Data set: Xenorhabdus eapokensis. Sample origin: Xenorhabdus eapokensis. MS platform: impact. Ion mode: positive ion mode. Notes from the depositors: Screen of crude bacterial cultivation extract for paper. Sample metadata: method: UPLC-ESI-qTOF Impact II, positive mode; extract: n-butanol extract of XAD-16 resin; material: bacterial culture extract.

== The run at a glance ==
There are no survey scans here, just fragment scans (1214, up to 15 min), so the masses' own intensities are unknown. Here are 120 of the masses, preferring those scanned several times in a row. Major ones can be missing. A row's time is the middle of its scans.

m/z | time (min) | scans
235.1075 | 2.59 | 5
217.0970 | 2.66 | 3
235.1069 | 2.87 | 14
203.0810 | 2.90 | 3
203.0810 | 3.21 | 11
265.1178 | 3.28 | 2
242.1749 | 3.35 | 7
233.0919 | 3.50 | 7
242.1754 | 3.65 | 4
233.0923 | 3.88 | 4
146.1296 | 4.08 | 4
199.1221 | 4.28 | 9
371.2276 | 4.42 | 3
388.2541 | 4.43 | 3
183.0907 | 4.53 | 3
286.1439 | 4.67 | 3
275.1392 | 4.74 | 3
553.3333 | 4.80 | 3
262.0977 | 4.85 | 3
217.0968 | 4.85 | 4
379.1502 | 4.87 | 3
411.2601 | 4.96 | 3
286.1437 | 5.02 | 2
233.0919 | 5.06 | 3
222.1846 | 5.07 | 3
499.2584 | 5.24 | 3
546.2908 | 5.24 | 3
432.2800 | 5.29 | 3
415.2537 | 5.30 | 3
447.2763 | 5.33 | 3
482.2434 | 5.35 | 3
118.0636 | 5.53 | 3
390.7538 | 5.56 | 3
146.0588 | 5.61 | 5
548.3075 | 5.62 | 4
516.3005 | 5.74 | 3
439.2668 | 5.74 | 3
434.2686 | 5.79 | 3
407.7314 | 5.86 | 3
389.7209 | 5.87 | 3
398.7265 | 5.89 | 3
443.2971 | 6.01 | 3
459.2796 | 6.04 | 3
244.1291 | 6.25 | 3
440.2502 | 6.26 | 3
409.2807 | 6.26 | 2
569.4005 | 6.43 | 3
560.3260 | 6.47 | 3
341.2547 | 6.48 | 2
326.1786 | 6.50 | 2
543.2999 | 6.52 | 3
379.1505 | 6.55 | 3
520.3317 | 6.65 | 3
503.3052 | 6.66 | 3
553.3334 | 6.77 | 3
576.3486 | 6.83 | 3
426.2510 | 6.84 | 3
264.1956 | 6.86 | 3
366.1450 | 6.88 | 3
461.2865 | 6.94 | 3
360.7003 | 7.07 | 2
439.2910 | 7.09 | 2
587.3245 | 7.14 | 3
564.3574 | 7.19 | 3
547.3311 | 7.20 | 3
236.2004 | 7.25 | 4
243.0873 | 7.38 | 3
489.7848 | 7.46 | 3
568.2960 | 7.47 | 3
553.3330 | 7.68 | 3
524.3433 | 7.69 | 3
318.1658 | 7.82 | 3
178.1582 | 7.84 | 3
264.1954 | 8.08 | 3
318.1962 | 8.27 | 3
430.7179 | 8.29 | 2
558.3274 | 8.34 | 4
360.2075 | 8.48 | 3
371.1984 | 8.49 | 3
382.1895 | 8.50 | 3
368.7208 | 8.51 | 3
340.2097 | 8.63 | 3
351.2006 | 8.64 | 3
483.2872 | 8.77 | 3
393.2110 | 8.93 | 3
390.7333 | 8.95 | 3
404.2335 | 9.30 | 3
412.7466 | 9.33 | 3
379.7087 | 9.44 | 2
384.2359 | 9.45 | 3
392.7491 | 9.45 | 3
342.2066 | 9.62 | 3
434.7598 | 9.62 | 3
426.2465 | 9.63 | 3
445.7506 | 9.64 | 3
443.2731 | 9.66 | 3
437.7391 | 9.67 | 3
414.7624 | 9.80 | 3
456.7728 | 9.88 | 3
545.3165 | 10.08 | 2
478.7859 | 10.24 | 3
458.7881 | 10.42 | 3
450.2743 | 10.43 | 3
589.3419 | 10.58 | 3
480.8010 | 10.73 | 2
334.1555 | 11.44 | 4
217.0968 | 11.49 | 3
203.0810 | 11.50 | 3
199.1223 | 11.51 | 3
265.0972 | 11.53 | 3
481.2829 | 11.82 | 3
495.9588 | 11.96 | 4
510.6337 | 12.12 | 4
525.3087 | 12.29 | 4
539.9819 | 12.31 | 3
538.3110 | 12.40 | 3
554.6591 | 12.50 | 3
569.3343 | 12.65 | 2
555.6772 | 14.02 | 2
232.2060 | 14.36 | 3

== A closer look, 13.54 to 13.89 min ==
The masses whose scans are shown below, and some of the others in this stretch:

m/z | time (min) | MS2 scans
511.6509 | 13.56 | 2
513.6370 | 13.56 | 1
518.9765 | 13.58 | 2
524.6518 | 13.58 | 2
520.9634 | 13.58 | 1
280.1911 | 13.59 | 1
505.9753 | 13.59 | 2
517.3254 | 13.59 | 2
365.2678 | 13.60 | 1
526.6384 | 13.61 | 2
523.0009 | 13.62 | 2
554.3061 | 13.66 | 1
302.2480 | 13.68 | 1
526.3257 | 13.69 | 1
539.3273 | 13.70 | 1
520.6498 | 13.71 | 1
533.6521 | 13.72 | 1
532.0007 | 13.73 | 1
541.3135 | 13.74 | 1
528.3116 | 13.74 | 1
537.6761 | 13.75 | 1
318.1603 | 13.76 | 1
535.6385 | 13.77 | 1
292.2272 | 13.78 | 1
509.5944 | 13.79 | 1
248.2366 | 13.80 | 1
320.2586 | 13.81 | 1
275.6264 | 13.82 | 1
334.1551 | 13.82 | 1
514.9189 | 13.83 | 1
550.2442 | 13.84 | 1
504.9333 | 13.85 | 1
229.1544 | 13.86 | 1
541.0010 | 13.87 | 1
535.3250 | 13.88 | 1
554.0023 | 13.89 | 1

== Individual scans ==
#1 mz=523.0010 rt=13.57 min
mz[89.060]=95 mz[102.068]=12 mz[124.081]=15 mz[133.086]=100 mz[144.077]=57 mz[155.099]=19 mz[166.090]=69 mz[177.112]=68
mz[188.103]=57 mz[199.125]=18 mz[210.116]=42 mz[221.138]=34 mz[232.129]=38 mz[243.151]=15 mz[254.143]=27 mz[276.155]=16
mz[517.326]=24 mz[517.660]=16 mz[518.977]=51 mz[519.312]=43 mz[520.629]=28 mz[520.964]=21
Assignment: By mass alone: 89.060 C4H9O2+. Commonly read as 89.060 (polyethylene glycol unit), though other structures fit. No confident formula. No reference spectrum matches.

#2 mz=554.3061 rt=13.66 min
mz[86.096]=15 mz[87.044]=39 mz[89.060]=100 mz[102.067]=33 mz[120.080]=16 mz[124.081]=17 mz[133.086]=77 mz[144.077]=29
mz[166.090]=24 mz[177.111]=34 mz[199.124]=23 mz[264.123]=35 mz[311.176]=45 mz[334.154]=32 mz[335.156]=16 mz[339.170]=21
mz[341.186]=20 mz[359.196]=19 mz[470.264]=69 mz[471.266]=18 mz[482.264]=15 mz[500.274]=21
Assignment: Mass differences fit 3 H2O to 500.274. By mass alone: 89.060 C4H9O2+, 87.044 C4H7O2+, 86.096 C5H12N+. Commonly read as 89.060 (polyethylene glycol unit), though other structures fit. No confident formula. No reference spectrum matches.

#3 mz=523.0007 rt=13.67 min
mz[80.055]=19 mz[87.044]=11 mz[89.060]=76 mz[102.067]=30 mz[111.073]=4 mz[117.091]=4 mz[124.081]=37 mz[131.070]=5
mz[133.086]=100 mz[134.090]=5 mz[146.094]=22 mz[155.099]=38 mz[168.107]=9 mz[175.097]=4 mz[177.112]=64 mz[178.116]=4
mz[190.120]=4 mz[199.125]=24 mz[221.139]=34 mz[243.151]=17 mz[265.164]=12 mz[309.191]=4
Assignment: By mass alone: 89.060 C4H9O2+, 87.044 C4H7O2+. Commonly read as 89.060 (polyethylene glycol unit), though other structures fit. No confident formula. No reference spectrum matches.

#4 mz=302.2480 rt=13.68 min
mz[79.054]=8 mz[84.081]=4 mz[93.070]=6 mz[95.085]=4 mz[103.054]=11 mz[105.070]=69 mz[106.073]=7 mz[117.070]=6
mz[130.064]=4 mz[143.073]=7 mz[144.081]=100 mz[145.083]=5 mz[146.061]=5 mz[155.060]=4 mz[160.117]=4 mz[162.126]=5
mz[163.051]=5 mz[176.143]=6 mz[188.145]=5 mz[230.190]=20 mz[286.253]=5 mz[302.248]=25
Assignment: Best ion formula, uncertain: C20H32NO+. Estimated probability 0.60.
Fragment ions: 79.054: C6H7+ | 93.070: C7H9+ | 103.054: C8H7+ | 105.070: C8H9+ | 117.070: C9H9+ | 130.064: C9H8N+ | 146.061: C9H8NO+ | 176.143: C12H18N+ | 188.145: C13H18N+ | 230.190: C16H24N+ (C4H8O lost) | 302.248: precursor

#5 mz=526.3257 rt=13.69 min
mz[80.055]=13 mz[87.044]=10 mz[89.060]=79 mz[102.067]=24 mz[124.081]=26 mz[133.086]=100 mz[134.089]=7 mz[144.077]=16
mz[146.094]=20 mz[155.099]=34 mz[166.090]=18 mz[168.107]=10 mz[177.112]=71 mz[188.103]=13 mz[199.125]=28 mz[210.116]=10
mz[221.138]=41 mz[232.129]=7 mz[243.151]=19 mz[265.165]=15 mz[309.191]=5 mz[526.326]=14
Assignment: By mass alone: 89.060 C4H9O2+, 87.044 C4H7O2+. Commonly read as 89.060 (polyethylene glycol unit), though other structures fit. No confident formula. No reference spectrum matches.

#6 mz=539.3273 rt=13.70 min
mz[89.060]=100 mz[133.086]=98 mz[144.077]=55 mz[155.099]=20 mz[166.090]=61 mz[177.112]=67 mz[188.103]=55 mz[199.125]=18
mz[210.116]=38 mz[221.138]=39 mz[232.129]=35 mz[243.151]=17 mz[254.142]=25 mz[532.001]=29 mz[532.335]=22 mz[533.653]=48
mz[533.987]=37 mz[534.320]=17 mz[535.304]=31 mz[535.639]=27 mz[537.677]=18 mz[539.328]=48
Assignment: By mass alone: 89.060 C4H9O2+. Commonly read as 89.060 (polyethylene glycol unit), though other structures fit. No confident formula. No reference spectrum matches.

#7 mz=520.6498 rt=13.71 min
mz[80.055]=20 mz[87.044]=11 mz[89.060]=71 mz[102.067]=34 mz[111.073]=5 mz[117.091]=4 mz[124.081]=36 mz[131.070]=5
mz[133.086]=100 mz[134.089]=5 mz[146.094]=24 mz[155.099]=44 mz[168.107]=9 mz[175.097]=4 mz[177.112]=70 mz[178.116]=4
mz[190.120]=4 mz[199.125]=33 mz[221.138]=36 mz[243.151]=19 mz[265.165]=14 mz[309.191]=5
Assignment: By mass alone: 89.060 C4H9O2+, 87.044 C4H7O2+. Commonly read as 89.060 (polyethylene glycol unit), though other structures fit. No confident formula. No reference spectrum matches.

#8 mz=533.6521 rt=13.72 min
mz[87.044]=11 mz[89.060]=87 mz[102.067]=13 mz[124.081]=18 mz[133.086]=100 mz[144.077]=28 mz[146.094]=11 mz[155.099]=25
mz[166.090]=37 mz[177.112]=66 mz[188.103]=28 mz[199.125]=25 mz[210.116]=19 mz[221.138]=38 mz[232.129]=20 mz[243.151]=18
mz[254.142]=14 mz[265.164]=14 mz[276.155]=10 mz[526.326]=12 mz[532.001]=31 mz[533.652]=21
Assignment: By mass alone: 89.060 C4H9O2+, 87.044 C4H7O2+. Commonly read as 89.060 (polyethylene glycol unit), though other structures fit. No confident formula. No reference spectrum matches.

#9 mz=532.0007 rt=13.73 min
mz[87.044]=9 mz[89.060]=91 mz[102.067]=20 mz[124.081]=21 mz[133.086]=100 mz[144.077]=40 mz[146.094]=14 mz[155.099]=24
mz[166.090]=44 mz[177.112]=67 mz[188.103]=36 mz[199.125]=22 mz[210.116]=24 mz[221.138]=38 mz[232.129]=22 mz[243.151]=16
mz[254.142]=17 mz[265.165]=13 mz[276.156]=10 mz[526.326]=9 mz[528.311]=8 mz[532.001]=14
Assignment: By mass alone: 89.060 C4H9O2+, 87.044 C4H7O2+. Commonly read as 89.060 (polyethylene glycol unit), though other structures fit. No confident formula. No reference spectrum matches.

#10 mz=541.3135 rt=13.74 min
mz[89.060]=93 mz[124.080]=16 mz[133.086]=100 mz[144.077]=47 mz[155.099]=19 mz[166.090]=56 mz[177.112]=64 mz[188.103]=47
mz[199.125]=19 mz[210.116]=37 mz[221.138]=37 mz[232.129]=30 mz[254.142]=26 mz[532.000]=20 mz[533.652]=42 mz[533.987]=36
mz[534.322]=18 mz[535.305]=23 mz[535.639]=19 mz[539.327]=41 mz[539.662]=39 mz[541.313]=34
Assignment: By mass alone: 89.060 C4H9O2+. Commonly read as 89.060 (polyethylene glycol unit), though other structures fit. No confident formula. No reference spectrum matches.

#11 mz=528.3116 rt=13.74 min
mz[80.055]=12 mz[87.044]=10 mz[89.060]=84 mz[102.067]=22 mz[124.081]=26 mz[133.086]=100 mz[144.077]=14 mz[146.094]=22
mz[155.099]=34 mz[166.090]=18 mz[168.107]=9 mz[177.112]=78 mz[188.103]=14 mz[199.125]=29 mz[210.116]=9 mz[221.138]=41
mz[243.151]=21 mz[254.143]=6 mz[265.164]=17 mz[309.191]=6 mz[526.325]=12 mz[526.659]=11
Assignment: By mass alone: 89.060 C4H9O2+, 87.044 C4H7O2+. Commonly read as 89.060 (polyethylene glycol unit), though other structures fit. No confident formula. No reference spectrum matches.

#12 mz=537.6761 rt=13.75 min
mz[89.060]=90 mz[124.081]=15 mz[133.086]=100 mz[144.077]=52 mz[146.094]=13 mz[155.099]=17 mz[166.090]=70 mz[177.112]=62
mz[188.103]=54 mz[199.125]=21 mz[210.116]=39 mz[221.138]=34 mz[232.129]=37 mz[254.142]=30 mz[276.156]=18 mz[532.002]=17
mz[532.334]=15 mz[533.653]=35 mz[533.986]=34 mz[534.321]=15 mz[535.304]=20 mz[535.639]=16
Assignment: By mass alone: 89.060 C4H9O2+. Commonly read as 89.060 (polyethylene glycol unit), though other structures fit. No confident formula. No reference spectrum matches.

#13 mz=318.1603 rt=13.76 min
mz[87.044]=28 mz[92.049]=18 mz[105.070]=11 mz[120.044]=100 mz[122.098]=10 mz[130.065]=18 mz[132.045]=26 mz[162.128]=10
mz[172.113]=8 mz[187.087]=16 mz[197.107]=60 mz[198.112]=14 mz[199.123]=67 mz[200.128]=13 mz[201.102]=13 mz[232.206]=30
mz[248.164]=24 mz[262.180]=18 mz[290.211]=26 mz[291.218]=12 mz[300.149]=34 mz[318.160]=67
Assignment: Best ion formula, uncertain: C20H20N3O+. Estimated probability 0.83.
Fragment ions: 92.049: C6H6N+ | 105.070: C8H9+ | 120.044: C7H6NO+ | 122.098: C8H12N+ | 130.065: C9H8N+ | 132.045: C8H6NO+ | 172.113: C12H14N+ | 187.087: C11H11N2O+ | 197.107: C13H13N2+ | 199.123: C13H15N2+ | 201.102: C12H13N2O+ | 300.149: C20H18N3+ (H2O lost) | 318.160: precursor

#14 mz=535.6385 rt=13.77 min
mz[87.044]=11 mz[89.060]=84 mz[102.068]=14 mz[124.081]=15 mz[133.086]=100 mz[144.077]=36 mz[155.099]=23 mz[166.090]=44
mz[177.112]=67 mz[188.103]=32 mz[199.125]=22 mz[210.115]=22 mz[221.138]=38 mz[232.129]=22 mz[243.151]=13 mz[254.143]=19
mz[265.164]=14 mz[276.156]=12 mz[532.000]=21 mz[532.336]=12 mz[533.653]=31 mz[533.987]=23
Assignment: By mass alone: 89.060 C4H9O2+, 87.044 C4H7O2+. Commonly read as 89.060 (polyethylene glycol unit), though other structures fit. No confident formula. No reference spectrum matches.

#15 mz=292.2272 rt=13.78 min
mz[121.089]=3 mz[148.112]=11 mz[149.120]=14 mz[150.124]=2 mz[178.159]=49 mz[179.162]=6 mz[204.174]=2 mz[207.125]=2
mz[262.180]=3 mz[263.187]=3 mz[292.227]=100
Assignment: Best ion formula, uncertain: C18H30NO2+. Estimated probability 0.81.
Fragment ions: 148.112: C10H14N+ | 178.159: C12H20N+ | 204.174: C14H22N+ (C4H8O2 lost) | 262.180: C16H24NO2+ (C2H6 lost) | 292.227: precursor

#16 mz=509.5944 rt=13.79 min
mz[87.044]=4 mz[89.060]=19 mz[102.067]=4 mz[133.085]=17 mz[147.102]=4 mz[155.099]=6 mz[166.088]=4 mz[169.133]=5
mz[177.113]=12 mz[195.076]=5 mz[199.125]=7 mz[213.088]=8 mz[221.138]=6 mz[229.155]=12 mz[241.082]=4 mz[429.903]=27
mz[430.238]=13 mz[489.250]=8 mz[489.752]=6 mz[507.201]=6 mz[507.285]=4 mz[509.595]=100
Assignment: By mass alone: 89.060 C4H9O2+, 87.044 C4H7O2+. Commonly read as 89.060 (polyethylene glycol unit), though other structures fit. No confident formula. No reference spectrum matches.

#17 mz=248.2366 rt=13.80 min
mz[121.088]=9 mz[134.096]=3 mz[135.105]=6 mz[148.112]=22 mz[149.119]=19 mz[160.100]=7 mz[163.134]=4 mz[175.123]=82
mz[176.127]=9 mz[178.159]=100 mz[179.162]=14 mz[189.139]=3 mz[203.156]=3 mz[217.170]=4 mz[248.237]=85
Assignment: Best ion formula, uncertain: C17H30N+. Estimated probability 0.80.
Fragment ions: 148.112: C10H14N+ | 178.159: C12H20N+ (C5H10 lost) | 248.237: precursor

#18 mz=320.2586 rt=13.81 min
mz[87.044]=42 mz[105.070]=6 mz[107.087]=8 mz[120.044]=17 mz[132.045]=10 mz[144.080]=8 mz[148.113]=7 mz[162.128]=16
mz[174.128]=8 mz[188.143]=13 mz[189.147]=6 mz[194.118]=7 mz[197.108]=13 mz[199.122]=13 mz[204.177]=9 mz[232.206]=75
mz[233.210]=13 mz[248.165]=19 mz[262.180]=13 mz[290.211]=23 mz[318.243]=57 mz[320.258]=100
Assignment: Best ion formula, uncertain: C20H34NO2+. Estimated probability 0.70.
Fragment ions: 87.044: C4H7O2+ | 105.070: C8H9+ | 107.087: C8H11+ | 120.044: C7H6NO+ | 132.045: C8H6NO+ | 148.113: C10H14N+ | 162.128: C11H16N+ | 174.128: C12H16N+ | 188.143: C13H18N+ | 194.118: C11H16NO2+ | 232.206: C16H26N+ (C4H8O2 lost) | 248.165: C15H22NO2+ (C5H12 lost) | 262.180: C16H24NO2+ (C4H10 lost) | 290.211: C18H28NO2+ (C2H6 lost) | 320.258: precursor

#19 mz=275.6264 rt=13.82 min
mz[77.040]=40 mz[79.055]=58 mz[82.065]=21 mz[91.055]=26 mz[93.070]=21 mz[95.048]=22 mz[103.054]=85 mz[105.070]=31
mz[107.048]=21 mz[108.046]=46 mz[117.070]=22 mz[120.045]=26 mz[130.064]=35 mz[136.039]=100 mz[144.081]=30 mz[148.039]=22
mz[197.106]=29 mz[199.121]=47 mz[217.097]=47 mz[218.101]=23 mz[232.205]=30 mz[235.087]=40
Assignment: No confident formula. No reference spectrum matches.

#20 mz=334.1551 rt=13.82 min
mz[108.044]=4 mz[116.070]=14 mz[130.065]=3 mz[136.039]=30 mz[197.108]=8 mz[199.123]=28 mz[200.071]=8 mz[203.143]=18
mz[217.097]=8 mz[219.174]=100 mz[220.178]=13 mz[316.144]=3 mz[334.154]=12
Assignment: By mass alone: 116.070 C5H10NO2+. Formula candidates: C19H25ClNO2+, score 0.10. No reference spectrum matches.

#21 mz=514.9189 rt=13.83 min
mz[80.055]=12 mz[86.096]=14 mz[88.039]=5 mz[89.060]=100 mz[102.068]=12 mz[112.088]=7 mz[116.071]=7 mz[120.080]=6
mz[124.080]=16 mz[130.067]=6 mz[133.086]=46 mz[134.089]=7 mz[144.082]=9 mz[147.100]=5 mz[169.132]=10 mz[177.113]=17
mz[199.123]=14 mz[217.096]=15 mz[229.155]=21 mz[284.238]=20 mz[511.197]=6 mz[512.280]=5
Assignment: By mass alone: 116.071 C5H10NO2+, 89.060 C4H9O2+, 88.039 C3H6NO2+, 86.096 C5H12N+. Commonly read as 89.060 (polyethylene glycol unit), though other structures fit. No confident formula. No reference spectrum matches.

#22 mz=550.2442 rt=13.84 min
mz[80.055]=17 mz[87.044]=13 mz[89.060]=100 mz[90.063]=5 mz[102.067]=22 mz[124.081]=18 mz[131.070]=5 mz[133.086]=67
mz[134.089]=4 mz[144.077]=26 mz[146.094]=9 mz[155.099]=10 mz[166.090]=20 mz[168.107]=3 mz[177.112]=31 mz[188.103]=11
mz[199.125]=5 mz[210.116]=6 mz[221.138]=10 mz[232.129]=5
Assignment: By mass alone: 89.060 C4H9O2+, 87.044 C4H7O2+. Commonly read as 89.060 (polyethylene glycol unit), though other structures fit. No confident formula. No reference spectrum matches.

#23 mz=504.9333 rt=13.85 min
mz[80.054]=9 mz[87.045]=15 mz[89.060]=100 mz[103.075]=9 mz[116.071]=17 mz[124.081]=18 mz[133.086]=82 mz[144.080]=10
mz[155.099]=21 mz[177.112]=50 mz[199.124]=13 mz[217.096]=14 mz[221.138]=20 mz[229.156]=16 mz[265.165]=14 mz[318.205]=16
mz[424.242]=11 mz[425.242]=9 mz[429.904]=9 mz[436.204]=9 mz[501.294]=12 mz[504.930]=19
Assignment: By mass alone: 116.071 C5H10NO2+, 89.060 C4H9O2+, 87.045 C4H7O2+. Commonly read as 89.060 (polyethylene glycol unit), though other structures fit. No confident formula. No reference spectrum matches.

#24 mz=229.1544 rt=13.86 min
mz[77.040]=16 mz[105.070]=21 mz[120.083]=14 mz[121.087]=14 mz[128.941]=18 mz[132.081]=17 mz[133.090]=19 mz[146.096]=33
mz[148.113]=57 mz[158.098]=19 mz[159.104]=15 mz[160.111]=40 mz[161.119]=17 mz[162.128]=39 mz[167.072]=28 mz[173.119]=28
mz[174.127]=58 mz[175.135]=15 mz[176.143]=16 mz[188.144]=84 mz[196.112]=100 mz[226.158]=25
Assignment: By mass alone: 162.128 C11H16N+. No confident formula. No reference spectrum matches.

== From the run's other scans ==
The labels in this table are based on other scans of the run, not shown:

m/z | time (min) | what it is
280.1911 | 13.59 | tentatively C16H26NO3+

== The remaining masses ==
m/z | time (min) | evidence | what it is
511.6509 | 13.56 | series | likely an ethoxylated polymer, one of a series 44.026 Da apart in neutral mass
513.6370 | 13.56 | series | likely an ethoxylated polymer, one of a series 44.026 Da apart in neutral mass
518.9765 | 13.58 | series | likely an ethoxylated polymer, one of a series 44.026 Da apart in neutral mass
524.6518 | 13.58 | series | likely an ethoxylated polymer, one of a series 44.026 Da apart in neutral mass
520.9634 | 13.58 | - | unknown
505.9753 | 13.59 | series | likely an ethoxylated polymer, one of a series 44.026 Da apart in neutral mass
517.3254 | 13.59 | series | likely an ethoxylated polymer, one of a series 44.026 Da apart in neutral mass
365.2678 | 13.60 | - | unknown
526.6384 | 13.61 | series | likely an ethoxylated polymer, one of a series 44.026 Da apart in neutral mass
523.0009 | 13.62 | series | likely an ethoxylated polymer, one of a series 44.026 Da apart in neutral mass
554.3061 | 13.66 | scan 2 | unknown
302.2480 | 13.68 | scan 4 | tentatively C20H32NO+
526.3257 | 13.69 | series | likely an ethoxylated polymer, one of a series 44.026 Da apart in neutral mass
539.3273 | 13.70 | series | likely an ethoxylated polymer, one of a series 44.026 Da apart in neutral mass
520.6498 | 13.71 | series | likely an ethoxylated polymer, one of a series 44.026 Da apart in neutral mass
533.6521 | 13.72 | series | likely an ethoxylated polymer, one of a series 44.026 Da apart in neutral mass
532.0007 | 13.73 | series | likely an ethoxylated polymer, one of a series 44.026 Da apart in neutral mass
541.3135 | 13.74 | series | likely an ethoxylated polymer, one of a series 44.026 Da apart in neutral mass
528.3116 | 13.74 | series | likely an ethoxylated polymer, one of a series 44.026 Da apart in neutral mass
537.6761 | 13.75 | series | likely an ethoxylated polymer, one of a series 44.026 Da apart in neutral mass
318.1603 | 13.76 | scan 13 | tentatively C20H20N3O+
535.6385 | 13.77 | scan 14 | unknown
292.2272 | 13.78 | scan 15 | tentatively C18H30NO2+
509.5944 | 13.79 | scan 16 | unknown
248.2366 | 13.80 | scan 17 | tentatively C17H30N+
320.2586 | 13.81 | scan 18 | tentatively C20H34NO2+
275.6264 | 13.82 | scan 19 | unknown
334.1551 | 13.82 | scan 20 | unknown
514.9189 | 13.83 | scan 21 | unknown
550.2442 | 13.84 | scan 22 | unknown
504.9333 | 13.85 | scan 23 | unknown
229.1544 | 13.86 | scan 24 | unknown
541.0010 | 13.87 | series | likely an ethoxylated polymer, one of a series 44.026 Da apart in neutral mass
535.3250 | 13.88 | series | likely an ethoxylated polymer, one of a series 44.026 Da apart in neutral mass
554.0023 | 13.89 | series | likely an ethoxylated polymer, one of a series 44.026 Da apart in neutral mass